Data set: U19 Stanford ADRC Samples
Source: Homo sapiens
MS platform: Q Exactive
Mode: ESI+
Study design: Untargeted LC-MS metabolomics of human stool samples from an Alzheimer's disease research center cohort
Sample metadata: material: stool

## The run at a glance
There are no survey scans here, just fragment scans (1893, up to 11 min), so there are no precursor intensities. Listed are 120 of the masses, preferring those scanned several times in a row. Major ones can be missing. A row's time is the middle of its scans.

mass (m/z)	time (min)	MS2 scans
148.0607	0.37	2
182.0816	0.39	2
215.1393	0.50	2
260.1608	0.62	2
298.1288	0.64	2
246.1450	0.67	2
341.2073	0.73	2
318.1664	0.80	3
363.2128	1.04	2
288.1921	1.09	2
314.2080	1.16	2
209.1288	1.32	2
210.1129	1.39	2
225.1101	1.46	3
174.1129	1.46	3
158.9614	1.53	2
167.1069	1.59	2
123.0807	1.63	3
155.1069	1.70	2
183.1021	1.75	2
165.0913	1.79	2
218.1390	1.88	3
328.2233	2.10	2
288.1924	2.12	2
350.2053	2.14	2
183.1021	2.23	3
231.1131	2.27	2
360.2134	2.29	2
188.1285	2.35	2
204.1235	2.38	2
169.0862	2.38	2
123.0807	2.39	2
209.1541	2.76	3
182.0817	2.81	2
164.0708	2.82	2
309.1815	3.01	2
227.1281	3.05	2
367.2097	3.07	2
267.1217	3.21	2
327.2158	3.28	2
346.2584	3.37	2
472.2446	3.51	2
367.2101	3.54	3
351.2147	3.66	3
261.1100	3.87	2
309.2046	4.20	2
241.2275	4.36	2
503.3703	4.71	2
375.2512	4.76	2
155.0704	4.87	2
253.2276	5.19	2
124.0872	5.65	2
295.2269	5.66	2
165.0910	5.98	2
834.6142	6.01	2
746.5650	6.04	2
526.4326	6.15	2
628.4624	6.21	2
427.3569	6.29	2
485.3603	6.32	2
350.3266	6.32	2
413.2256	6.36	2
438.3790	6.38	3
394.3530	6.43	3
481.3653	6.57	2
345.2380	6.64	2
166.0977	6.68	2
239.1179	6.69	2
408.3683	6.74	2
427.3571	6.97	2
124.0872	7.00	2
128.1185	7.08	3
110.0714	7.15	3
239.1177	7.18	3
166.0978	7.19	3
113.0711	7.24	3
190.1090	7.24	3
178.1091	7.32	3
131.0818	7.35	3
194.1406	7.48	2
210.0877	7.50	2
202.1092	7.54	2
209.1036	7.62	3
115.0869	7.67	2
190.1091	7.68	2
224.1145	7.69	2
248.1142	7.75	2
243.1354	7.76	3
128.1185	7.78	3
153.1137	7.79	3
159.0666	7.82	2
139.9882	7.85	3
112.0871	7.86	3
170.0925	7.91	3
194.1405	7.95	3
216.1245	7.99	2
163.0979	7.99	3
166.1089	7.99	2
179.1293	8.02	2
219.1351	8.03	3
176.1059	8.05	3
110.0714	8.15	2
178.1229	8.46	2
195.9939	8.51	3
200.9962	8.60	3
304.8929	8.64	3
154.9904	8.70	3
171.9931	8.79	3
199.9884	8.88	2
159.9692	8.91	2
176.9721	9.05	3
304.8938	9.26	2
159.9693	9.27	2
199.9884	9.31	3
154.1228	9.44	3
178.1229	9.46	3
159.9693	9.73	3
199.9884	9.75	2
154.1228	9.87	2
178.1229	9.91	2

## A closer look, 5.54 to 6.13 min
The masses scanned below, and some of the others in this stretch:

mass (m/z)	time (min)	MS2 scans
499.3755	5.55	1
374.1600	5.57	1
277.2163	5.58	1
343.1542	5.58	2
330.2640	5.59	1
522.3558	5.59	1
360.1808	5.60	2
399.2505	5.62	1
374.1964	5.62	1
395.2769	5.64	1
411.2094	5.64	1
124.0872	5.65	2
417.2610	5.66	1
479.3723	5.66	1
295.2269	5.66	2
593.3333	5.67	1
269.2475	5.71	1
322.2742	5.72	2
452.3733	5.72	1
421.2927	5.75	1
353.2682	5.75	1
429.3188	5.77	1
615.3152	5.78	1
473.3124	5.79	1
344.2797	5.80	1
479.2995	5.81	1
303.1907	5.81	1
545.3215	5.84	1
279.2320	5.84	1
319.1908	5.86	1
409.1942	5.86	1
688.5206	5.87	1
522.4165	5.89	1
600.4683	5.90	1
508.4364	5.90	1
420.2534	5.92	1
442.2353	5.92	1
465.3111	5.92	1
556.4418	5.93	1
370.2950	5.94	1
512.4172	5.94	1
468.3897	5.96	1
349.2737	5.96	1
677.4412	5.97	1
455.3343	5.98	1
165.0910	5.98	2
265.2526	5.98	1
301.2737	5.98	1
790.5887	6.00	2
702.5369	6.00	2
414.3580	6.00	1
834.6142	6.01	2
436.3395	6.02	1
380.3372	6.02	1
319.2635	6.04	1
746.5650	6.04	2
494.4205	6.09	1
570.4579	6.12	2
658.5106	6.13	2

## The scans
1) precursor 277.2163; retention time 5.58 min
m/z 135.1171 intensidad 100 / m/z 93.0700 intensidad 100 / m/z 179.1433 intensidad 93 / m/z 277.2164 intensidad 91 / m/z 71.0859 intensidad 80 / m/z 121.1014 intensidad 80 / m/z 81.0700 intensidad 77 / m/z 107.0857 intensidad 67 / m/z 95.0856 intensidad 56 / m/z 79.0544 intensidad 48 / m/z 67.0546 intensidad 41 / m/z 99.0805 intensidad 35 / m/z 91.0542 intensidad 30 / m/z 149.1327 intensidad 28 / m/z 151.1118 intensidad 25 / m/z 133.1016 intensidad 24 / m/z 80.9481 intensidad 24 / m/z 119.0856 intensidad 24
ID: Composition C18H29O2+; not identified further.
Peaks:
  277.2164 precursor
  179.1433 C12H19O+
  151.1118 C10H15O+
  149.1327 C11H17+
  135.1171 C10H15+
  133.1016 C10H13+
  121.1014 C9H13+
  119.0856 C9H11+
  107.0857 C8H11+
  99.0805 C6H11O+
  95.0856 C7H11+
  93.0700 C7H9+
  91.0542 C7H7+
  81.0700 C6H9+
  79.0544 C6H7+
  71.0859 C5H11+
  67.0546 C5H7+

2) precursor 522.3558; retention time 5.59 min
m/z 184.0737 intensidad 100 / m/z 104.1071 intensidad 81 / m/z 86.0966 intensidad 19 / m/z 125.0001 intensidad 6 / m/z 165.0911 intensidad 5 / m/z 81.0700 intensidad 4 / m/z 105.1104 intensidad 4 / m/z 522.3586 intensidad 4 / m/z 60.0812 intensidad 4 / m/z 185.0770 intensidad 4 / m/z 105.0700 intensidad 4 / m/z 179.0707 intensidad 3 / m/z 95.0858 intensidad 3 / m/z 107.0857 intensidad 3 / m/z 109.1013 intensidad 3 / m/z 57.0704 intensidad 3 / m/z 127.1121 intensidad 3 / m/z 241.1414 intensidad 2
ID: [M+H]+ of LPC 18:1, C26H52NO7P (rule-based lipid annotation).
Peaks:
  522.3586 precursor
  184.0737 C5H15NO4P+
  165.0911 C10H13O2+
  125.0001 C2H6O4P+
  104.1071 C5H14NO+
  86.0966 C5H12N+
  81.0700 C6H9+

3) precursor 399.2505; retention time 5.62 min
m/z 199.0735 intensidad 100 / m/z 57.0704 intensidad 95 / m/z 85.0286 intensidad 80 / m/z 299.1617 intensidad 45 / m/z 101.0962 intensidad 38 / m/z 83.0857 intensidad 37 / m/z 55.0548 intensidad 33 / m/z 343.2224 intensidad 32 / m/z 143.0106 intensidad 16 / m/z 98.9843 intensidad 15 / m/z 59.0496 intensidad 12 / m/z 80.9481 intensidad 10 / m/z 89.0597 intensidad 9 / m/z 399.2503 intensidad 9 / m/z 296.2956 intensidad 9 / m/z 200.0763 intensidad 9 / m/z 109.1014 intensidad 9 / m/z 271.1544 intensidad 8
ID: [M+H]+ of C18H39O7P: Tri(butoxyethyl)phosphate, CCCCOCCOP(=O)(OCCOCCCC)OCCOCCCC. Likely class: Organic phosphoric acids and derivatives.
Chance of each structure for C18H39O7P [M+H]+:
  Tri(butoxyethyl)phosphate, CCCCOCCOP(=O)(OCCOCCCC)OCCOCCCC 0.91
  not listed 0.09
Peaks:
  399.2503 precursor
  299.1617 C12H28O6P+
  199.0735 C6H16O5P+
  143.0106 C2H8O5P+
  109.1014 C8H13+
  101.0962 C6H13O+
  98.9843 H4O4P+
  89.0597 C4H9O2+
  85.0286 C4H5O2+
  83.0857 C6H11+
  59.0496 C3H7O+
  57.0704 C4H9+
  55.0548 C4H7+

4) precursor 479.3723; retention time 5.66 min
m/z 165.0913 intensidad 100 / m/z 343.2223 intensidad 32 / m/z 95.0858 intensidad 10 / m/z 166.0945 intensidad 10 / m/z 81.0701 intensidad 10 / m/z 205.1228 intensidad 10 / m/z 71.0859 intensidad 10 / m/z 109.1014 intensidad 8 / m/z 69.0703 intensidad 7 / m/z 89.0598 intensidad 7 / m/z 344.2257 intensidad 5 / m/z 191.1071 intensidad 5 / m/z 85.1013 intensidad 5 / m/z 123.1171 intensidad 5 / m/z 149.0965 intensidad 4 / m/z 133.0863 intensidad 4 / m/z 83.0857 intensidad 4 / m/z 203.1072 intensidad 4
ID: Ion C29H51O5+, likely [M+H]+ of C29H50O5; structure open. Likely class: Prenol lipids.
Chance of each structure for C29H50O5 [M+H]+:
  Cc1c(C)c2c(c(C)c1O)CCC(C)(CCCC(C)CCCC(C)(O)CCC(O)C(C)(C)O)O2 0.28
  Cc1c(C)c2c(c(C)c1O)CCC(C)(CCCC(CO)CCCC(CO)CCCC(C)CO)O2 0.08
  CCC(O)C(O)CCC(C)(O)CCCC(C)CCCC1(C)CCc2c(C)c(O)c(C)c(C)c2O1 0.07
  not listed 0.57
Peaks:
  205.1228 C13H17O2+
  191.1071 C12H15O2+
  165.0913 C10H13O2+
  149.0965 C10H13O+
  123.1171 C9H15+
  109.1014 C8H13+
  95.0858 C7H11+
  85.1013 C6H13+
  83.0857 C6H11+
  81.0701 C6H9+
  71.0859 C5H11+
  69.0703 C5H9+

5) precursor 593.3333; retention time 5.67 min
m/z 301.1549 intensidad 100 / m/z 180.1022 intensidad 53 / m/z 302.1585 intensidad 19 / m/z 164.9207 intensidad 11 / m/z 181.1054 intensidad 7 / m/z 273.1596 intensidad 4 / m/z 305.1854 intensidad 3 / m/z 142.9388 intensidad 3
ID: Composition C33H45N4O6+; not identified further. Likely class: Tetrapyrroles and derivatives.
Peaks:
  301.1549 C17H21N2O3+
  273.1596 C16H21N2O2+
  180.1022 C10H14NO2+

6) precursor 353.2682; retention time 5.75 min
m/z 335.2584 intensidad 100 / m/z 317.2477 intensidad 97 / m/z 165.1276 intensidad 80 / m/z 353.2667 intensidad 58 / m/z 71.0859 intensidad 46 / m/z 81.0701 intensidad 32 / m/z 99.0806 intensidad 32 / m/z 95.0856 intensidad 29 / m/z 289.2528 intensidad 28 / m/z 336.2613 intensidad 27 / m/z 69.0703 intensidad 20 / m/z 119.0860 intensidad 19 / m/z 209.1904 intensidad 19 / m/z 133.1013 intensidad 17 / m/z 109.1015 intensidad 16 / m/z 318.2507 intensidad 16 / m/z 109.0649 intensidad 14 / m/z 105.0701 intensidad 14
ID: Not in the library, but it fragments like FA 18:2;O offset by +56.0262 = +C3H4O. So [M+H]+ of C21H36O4. The link is tentative.
Peaks:
  353.2667 precursor
  335.2584 C21H35O3+
  317.2477 C21H33O2+
  289.2528 C20H33O+
  165.1276 C11H17O+
  133.1013 C10H13+
  119.0860 C9H11+
  109.1015 C8H13+
  105.0701 C8H9+
  99.0806 C6H11O+
  95.0856 C7H11+
  81.0701 C6H9+
  71.0859 C5H11+
  69.0703 C5H9+

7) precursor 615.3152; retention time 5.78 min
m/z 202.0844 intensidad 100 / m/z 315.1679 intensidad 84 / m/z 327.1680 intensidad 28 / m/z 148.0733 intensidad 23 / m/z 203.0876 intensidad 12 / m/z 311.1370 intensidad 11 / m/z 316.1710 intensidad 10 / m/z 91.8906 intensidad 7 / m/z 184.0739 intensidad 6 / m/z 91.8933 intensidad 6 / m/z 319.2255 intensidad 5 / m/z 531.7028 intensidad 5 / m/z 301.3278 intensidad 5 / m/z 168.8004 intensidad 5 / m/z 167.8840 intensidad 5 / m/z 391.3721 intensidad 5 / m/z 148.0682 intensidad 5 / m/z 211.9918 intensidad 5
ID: Ion C33H44N4NaO6+, likely [M+Na]+ of C33H44N4O6; structure open. Likely class: Tetrapyrroles and derivatives.
Chance of each structure for C33H44N4O6 [M+Na]+:
  C=CC1=C(C)C(Cc2[nH]c(CC3=C(CCC(=O)O)C(C)C(=CC4NC(=O)C(C)C4CC)N3)c(CCC(=O)O)c2C)NC1=O 0.14
  not listed 0.86
Peaks:
  319.2255 C18H32NaO3+
  311.1370 C16H20N2NaO3+
  211.9918 C4H3N3NaO6+
  202.0844 C10H13NNaO2+
  148.0733 C7H11NNaO+

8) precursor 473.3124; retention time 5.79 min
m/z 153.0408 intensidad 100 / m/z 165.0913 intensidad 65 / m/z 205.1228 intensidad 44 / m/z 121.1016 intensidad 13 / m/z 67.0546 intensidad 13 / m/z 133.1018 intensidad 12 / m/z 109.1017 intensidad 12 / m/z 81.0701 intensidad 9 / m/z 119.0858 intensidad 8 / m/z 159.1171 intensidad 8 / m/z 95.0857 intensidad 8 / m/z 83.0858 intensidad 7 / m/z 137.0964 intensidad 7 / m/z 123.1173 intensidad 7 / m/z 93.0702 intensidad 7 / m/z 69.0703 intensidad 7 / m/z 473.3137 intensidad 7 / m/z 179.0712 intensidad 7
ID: By mass alone: 159.1171 C12H15+, 137.0964 C9H13O+, 133.1018 C10H13+, 123.1173 C9H15+, 121.1016 C9H13+, 119.0858 C9H11+, 109.1017 C8H13+, 95.0857 C7H11+, 93.0702 C7H9+, 83.0858 C6H11+, 81.0701 C6H9+, 69.0703 C5H9+, 67.0546 C5H7+. Ranked ion formulas (unconfirmed): C26H41N4O4+ 0.32.

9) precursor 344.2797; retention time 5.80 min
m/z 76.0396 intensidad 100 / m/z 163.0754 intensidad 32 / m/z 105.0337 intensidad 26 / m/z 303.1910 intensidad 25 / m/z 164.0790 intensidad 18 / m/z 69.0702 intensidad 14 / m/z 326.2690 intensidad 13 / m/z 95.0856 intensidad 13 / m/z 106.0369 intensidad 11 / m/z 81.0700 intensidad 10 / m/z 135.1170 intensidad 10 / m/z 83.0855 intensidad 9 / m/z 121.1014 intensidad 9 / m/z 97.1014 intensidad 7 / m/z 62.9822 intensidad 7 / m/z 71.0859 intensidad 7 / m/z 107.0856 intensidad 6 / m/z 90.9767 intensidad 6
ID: Composition C19H38NO4+; not identified further. Likely class: Carboxylic acids and derivatives.
Peaks:
  326.2690 C19H36NO3+
  163.0754 C10H11O2+
  135.1170 C10H15+
  121.1014 C9H13+
  107.0856 C8H11+
  105.0337 C7H5O+
  97.1014 C7H13+
  95.0856 C7H11+
  83.0855 C6H11+
  81.0700 C6H9+
  76.0396 C2H6NO2+
  71.0859 C5H11+
  69.0702 C5H9+

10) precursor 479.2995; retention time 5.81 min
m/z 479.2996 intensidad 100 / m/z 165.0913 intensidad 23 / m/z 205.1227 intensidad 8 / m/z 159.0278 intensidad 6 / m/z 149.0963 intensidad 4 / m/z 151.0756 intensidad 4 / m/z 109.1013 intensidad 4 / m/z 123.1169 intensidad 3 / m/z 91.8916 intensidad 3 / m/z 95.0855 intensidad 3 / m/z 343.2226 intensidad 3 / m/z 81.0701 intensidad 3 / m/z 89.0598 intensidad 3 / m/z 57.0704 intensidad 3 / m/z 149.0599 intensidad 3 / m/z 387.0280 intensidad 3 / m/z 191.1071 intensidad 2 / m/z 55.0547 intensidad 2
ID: By mass alone: 149.0963 C10H13O+, 123.1169 C9H15+, 109.1013 C8H13+, 95.0855 C7H11+, 89.0598 C4H9O2+, 81.0701 C6H9+, 57.0704 C4H9+, 55.0547 C4H7+.

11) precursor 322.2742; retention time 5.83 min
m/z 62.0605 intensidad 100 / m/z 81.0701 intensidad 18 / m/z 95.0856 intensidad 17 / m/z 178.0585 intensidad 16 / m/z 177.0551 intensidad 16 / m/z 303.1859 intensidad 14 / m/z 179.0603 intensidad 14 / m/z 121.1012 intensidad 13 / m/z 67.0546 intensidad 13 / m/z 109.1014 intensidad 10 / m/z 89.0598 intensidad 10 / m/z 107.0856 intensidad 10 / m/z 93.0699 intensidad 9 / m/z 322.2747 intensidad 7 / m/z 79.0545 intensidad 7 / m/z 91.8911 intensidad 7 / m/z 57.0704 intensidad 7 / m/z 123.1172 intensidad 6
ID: Lipid: NAE 18:3 (C20H35NO2, [M+H]+). The chain is known only by its carbons and double bonds.
Peaks:
  322.2747 precursor
  123.1172 C9H15+
  121.1012 C9H13+
  109.1014 C8H13+
  107.0856 C8H11+
  95.0856 C7H11+
  93.0699 C7H9+
  81.0701 C6H9+
  79.0545 C6H7+
  67.0546 C5H7+
  62.0605 C2H8NO+
  57.0704 C4H9+

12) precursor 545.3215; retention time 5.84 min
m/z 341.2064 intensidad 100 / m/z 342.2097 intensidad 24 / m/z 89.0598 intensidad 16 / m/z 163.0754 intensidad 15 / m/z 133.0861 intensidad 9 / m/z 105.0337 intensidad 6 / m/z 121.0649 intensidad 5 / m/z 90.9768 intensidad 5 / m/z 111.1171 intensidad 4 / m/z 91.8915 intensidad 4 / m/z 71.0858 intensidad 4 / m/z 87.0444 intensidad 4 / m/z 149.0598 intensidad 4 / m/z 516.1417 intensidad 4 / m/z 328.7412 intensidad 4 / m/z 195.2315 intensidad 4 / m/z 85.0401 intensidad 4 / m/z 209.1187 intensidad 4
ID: By mass alone: 133.0861 C6H13O3+, 89.0598 C4H9O2+.

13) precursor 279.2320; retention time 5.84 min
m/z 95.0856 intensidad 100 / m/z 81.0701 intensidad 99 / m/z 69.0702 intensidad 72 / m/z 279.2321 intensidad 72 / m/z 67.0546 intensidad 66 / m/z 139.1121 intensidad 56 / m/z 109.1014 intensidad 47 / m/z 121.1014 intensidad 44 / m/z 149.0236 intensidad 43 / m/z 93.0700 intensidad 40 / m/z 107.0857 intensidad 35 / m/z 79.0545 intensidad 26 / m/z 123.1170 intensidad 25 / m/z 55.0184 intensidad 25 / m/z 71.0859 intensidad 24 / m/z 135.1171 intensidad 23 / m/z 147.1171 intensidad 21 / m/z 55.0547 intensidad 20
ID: Composition C18H31O2+; not identified further. Likely class: Fatty Acyls.
Peaks:
  279.2321 precursor
  147.1171 C11H15+
  139.1121 C9H15O+
  135.1171 C10H15+
  123.1170 C9H15+
  121.1014 C9H13+
  109.1014 C8H13+
  107.0857 C8H11+
  95.0856 C7H11+
  93.0700 C7H9+
  81.0701 C6H9+
  79.0545 C6H7+
  71.0859 C5H11+
  69.0702 C5H9+
  67.0546 C5H7+
  55.0547 C4H7+
  55.0184 C3H3O+

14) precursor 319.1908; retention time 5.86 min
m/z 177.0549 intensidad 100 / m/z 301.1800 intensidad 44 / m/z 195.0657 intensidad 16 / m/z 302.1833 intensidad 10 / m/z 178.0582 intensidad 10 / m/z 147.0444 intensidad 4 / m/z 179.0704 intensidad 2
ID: Ion C19H27O4+, likely [M+H]+ of C19H26O4; structure open.
Chance of each structure for C19H26O4 [M+H]+:
  CCc1cc(O)c(CC=C(C)CCC=C(C)C)c(O)c1C(=O)O 0.19
  COc1cc(CO)c(C=O)c(O)c1CC=C(C)CCC=C(C)C 0.13
  COc1cc(C)c(C(=O)O)c(O)c1CC=C(C)CCC=C(C)C (in silico) 0.08
  not listed 0.60
Peaks:
  301.1800 C19H25O3+
  195.0657 C10H11O4+
  177.0549 C10H9O3+
  147.0444 C9H7O2+

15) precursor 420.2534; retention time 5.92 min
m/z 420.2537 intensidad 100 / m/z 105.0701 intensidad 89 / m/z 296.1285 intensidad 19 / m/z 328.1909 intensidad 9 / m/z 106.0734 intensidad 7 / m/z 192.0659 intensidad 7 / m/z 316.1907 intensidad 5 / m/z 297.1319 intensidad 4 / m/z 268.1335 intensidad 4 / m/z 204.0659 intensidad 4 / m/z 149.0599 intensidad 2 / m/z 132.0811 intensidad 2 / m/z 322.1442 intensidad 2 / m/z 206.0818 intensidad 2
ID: Ion C27H34NO3+, likely [M+H]+ of C27H33NO3; structure open. Likely class: Isoindoles and derivatives.
Chance of each structure for C27H33NO3 [M+H]+:
  Isohericerin, COc1cc2c(c(O)c1CC=C(C)CCC=C(C)C)CN(CCc1ccccc1)C2=O 0.44
  Hericerin, COc1cc2c(c(O)c1CC=C(C)CCC=C(C)C)C(=O)N(CCc1ccccc1)C2 0.24
  COc1cc2c(c(O)c1CC=C(C)CCC=C(C)C)CN(Cc1ccc(C)cc1)C2=O 0.04
  not listed 0.28
Peaks:
  420.2537 precursor
  328.1909 C20H26NO3+
  316.1907 C19H26NO3+
  296.1285 C18H18NO3+
  268.1335 C17H18NO2+
  204.0659 C11H10NO3+
  192.0659 C10H10NO3+
  105.0701 C8H9+

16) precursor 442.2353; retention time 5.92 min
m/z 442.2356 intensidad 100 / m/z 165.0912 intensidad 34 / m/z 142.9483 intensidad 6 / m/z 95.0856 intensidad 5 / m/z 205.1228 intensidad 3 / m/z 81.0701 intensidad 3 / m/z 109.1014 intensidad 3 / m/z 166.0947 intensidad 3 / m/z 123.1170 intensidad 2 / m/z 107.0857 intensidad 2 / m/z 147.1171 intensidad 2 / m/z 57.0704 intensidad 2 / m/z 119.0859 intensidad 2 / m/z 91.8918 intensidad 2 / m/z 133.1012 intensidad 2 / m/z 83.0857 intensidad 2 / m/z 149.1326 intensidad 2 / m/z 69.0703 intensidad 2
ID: Elutes with scan 15, and together they fit one molecule, C27H33NO3, as [M+H]+ there and [M+Na]+ here. [M+Na]+ of C27H33NO3; a weak lead is Isohericerin, COc1cc2c(c(O)c1CC=C(C)CCC=C(C)C)CN(CCc1ccccc1)C2=O or something close to it. Likely class: Isoindoles and derivatives. Another ion of the same compound would help confirm this.
Peaks:
  442.2356 precursor
  205.1228 C13H17O2+
  165.0912 C10H13O2+
  149.1326 C11H17+
  147.1171 C11H15+
  133.1012 C10H13+
  123.1170 C9H15+
  119.0859 C9H11+
  109.1014 C8H13+
  107.0857 C8H11+
  95.0856 C7H11+
  83.0857 C6H11+
  81.0701 C6H9+
  69.0703 C5H9+
  57.0704 C4H9+

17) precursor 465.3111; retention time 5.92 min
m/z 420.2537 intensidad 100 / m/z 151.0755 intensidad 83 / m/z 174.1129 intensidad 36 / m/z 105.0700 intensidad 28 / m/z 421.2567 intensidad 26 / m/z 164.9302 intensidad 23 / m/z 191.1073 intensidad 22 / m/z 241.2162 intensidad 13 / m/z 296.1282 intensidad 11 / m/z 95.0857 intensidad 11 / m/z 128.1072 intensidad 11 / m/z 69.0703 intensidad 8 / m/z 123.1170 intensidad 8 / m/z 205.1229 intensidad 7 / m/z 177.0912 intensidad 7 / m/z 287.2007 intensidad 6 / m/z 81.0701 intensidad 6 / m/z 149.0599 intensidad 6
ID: Best ion formula, uncertain: C29H41N2O3+.
Peaks:
  420.2537 C27H34NO3+
  296.1282 C18H18NO3+
  287.2007 C19H27O2+
  241.2162 C15H29O2+
  205.1229 C13H17O2+
  191.1073 C12H15O2+
  177.0912 C11H13O2+
  174.1129 C8H16NO3+
  151.0755 C9H11O2+
  149.0599 C9H9O2+
  128.1072 C7H14NO+
  123.1170 C9H15+
  105.0700 C8H9+
  95.0857 C7H11+
  81.0701 C6H9+
  69.0703 C5H9+

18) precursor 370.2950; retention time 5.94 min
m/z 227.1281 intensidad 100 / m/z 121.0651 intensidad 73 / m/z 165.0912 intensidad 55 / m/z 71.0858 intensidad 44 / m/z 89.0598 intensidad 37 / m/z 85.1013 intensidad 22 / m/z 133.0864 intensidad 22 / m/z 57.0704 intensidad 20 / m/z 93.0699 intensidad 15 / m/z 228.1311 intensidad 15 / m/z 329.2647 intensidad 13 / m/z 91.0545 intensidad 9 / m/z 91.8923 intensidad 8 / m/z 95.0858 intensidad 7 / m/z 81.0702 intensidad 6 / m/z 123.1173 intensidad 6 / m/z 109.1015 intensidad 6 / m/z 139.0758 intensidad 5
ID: Ion C21H40NO4+, likely [M+NH4]+ of C21H36O4; structure open. Likely class: Phenol ethers.
Peaks:
  227.1281 C12H19O4+
  165.0912 C10H13O2+
  139.0758 C8H11O2+
  123.1173 C9H15+
  121.0651 C8H9O+
  109.1015 C8H13+
  95.0858 C7H11+
  93.0699 C7H9+
  91.0545 C7H7+
  85.1013 C6H13+
  81.0702 C6H9+
  71.0858 C5H11+
  57.0704 C4H9+

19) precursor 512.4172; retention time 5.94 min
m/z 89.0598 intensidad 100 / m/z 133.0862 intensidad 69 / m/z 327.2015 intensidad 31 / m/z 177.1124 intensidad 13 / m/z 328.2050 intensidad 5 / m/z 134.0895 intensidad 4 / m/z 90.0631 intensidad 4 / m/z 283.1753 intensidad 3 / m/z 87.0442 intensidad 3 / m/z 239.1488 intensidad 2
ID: Ion C26H58NO8+, likely [M+NH4]+ of C26H54O8; structure open. Likely class: Organooxygen compounds.
Peaks:
  327.2015 C14H31O8+
  177.1124 C8H17O4+
  133.0862 C6H13O3+
  89.0598 C4H9O2+

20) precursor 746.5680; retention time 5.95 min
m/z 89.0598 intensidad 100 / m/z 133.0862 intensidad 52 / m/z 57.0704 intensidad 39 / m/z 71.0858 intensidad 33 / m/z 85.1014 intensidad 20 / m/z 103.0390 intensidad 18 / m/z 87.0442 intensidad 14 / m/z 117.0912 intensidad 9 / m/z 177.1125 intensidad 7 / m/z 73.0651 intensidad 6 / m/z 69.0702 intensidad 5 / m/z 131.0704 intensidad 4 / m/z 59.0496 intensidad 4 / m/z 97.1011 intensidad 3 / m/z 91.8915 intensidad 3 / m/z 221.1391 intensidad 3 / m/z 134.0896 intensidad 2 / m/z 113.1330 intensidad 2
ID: By mass alone: 133.0862 C6H13O3+, 117.0912 C6H13O2+, 103.0390 C4H7O3+, 89.0598 C4H9O2+, 87.0442 C4H7O2+, 85.1014 C6H13+, 73.0651 C4H9O+, 71.0858 C5H11+, 57.0704 C4H9+.

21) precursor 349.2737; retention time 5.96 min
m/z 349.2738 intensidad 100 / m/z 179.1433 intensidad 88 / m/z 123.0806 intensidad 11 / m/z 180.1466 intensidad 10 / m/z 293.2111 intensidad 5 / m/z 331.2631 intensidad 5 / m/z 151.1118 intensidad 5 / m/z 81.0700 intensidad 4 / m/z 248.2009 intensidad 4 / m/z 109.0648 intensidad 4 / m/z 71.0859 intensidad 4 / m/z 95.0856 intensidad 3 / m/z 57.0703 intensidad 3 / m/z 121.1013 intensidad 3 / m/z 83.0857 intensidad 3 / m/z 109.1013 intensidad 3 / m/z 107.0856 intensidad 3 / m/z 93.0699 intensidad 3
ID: Composition C22H37O3+; not identified further.
Peaks:
  349.2738 precursor
  331.2631 C22H35O2+
  293.2111 C18H29O3+
  179.1433 C12H19O+
  151.1118 C10H15O+
  123.0806 C8H11O+
  109.0648 C7H9O+
  81.0700 C6H9+
  71.0859 C5H11+

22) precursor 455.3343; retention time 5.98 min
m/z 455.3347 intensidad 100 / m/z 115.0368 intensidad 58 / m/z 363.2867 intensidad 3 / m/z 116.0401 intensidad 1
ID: Ion C24H48NaO6+, likely [M+Na]+ of C24H48O6; structure open.
Peaks:
  455.3347 precursor
  363.2867 C21H40NaO3+
  115.0368 C3H8NaO3+

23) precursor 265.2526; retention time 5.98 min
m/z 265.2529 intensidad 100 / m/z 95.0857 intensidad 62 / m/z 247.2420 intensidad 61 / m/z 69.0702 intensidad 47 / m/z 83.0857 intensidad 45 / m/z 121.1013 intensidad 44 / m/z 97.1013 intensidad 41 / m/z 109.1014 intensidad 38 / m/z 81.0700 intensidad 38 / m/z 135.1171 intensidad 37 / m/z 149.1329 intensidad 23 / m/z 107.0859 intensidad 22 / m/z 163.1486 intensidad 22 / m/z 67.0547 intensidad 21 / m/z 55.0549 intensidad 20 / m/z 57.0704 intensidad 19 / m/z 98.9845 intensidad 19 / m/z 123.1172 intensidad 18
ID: Composition C18H33O+; not identified further. Likely class: Fatty Acyls.
Peaks:
  265.2529 precursor
  247.2420 C18H31+
  163.1486 C12H19+
  149.1329 C11H17+
  135.1171 C10H15+
  123.1172 C9H15+
  121.1013 C9H13+
  109.1014 C8H13+
  107.0859 C8H11+
  97.1013 C7H13+
  95.0857 C7H11+
  83.0857 C6H11+
  81.0700 C6H9+
  69.0702 C5H9+
  67.0547 C5H7+
  57.0704 C4H9+
  55.0549 C4H7+

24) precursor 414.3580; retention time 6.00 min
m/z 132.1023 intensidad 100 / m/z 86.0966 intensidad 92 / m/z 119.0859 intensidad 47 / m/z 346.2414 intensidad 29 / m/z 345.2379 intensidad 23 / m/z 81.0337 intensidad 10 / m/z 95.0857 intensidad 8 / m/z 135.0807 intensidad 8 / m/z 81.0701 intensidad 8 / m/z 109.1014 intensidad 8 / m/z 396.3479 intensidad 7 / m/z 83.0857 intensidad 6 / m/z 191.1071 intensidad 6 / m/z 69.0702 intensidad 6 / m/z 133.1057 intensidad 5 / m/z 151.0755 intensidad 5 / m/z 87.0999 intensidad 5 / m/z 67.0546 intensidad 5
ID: Composition C24H48NO4+; not identified further. Likely class: Carboxylic acids and derivatives.
Peaks:
  396.3479 C24H46NO3+
  191.1071 C12H15O2+
  151.0755 C9H11O2+
  135.0807 C9H11O+
  132.1023 C6H14NO2+
  119.0859 C9H11+
  109.1014 C8H13+
  95.0857 C7H11+
  86.0966 C5H12N+
  83.0857 C6H11+
  81.0701 C6H9+
  81.0337 C5H5O+
  69.0702 C5H9+
  67.0546 C5H7+

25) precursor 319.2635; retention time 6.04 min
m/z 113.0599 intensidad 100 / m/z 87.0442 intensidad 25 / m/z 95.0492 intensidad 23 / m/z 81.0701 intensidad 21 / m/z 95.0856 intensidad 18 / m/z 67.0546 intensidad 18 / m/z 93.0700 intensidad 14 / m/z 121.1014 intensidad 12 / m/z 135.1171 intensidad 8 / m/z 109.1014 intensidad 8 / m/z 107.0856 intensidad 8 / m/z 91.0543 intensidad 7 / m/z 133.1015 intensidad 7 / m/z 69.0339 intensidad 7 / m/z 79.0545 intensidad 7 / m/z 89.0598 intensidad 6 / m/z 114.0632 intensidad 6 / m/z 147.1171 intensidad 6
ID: Composition C21H35O2+; not identified further.
Peaks:
  147.1171 C11H15+
  135.1171 C10H15+
  133.1015 C10H13+
  121.1014 C9H13+
  113.0599 C6H9O2+
  109.1014 C8H13+
  107.0856 C8H11+
  95.0856 C7H11+
  95.0492 C6H7O+
  93.0700 C7H9+
  91.0543 C7H7+
  87.0442 C4H7O2+
  81.0701 C6H9+
  79.0545 C6H7+
  69.0339 C4H5O+
  67.0546 C5H7+

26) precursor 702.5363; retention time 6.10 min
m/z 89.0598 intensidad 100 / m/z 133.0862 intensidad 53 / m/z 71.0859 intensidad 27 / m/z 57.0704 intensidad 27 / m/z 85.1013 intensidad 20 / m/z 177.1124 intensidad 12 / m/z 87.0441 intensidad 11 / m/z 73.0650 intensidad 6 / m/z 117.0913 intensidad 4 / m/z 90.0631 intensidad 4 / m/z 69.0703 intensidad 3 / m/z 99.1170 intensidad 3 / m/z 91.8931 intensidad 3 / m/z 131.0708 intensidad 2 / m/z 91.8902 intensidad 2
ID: Ion C35H76NO12+, likely [M+NH4]+ of C35H72O12; structure open. Likely class: Organooxygen compounds.
Peaks:
  177.1124 C8H17O4+
  133.0862 C6H13O3+
  89.0598 C4H9O2+
  87.0441 C4H7O2+
  85.1013 C6H13+
  73.0650 C4H9O+
  71.0859 C5H11+
  57.0704 C4H9+

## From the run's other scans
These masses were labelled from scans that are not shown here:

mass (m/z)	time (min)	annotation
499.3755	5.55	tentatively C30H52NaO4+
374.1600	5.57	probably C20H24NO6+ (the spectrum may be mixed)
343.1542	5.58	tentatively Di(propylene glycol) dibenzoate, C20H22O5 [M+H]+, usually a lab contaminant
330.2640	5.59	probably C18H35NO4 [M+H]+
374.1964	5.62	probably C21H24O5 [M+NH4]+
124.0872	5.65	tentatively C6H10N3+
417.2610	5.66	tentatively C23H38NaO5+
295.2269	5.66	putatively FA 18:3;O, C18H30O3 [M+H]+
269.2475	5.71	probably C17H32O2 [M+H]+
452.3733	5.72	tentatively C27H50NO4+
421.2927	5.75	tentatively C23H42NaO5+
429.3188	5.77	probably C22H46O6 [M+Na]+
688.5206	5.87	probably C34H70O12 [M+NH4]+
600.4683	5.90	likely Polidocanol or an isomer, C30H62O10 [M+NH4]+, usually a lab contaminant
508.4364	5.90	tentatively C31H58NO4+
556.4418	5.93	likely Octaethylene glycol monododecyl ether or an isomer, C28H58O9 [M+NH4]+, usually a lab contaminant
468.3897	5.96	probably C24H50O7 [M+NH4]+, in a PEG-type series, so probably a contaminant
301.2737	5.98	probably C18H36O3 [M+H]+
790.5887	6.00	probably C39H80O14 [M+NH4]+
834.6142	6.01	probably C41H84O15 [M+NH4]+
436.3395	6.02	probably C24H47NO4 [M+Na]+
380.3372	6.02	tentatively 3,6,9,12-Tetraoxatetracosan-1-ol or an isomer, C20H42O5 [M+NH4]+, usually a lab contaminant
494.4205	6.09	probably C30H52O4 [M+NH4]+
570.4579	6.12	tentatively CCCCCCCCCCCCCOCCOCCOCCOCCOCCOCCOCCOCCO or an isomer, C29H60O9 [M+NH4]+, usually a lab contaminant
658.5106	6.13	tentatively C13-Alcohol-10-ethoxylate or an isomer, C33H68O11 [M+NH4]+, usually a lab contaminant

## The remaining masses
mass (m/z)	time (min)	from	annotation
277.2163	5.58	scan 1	C18H29O2+
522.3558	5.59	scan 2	LPC 18:1, C26H52NO7P [M+H]+
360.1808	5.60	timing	probably [M+NH4]+ of the molecule that gives 343.1542 (tentatively Di(propylene glycol) dibenzoate), usually a lab contaminant
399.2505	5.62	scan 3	Tri(butoxyethyl)phosphate, C18H39O7P [M+H]+, usually a lab contaminant
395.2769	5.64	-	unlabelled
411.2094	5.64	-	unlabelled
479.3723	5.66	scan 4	probably C29H50O5 [M+H]+
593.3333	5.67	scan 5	C33H45N4O6+
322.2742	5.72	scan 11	NAE 18:3, C20H35NO2 [M+H]+
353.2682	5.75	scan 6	probably C21H36O4 [M+H]+
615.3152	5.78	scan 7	probably C33H44N4O6 [M+Na]+
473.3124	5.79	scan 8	unlabelled
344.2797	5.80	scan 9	C19H38NO4+
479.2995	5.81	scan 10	unlabelled
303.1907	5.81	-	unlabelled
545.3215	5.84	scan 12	unlabelled
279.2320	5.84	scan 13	C18H31O2+
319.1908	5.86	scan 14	probably C19H26O4 [M+H]+
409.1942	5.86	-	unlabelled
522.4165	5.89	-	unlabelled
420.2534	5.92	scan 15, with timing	probably [M+H]+ of the molecule that gives 442.2353 (tentatively Isohericerin or an isomer)
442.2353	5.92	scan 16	tentatively Isohericerin or an isomer, C27H33NO3 [M+Na]+
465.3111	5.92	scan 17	tentatively C29H41N2O3+
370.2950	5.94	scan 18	probably C21H36O4 [M+NH4]+
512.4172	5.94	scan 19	probably C26H54O8 [M+NH4]+, in a PEG-type series, so probably a contaminant
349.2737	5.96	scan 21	C22H37O3+
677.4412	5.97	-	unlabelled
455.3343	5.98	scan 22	probably C24H48O6 [M+Na]+
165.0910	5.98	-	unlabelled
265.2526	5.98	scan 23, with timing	probably [M+H-2H2O]+ of the molecule that gives 301.2737 (C18H36O3)
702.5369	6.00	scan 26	probably C35H72O12 [M+NH4]+
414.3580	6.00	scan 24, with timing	probably [M+H]+ of the molecule that gives 436.3395 (C24H47NO4)
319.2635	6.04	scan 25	C21H35O2+
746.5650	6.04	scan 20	unlabelled

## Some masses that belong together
- At 5.58 min, 2 masses probably come from one molecule, tentatively Di(propylene glycol) dibenzoate (C20H22O5), usually a lab contaminant: 343.1542 [M+H]+ and 360.1808 [M+NH4]+.
- At 5.92 min, 2 masses probably come from one molecule, tentatively Isohericerin or an isomer (C27H33NO3): 442.2353 [M+Na]+ and 420.2534 [M+H]+.
- At 5.98 min, 2 masses probably come from one molecule, C18H36O3: 301.2737 [M+H]+ and 265.2526 [M+H-2H2O]+.
- At 6.02 min, 2 masses probably come from one molecule, C24H47NO4: 436.3395 [M+Na]+ and 414.3580 [M+H]+.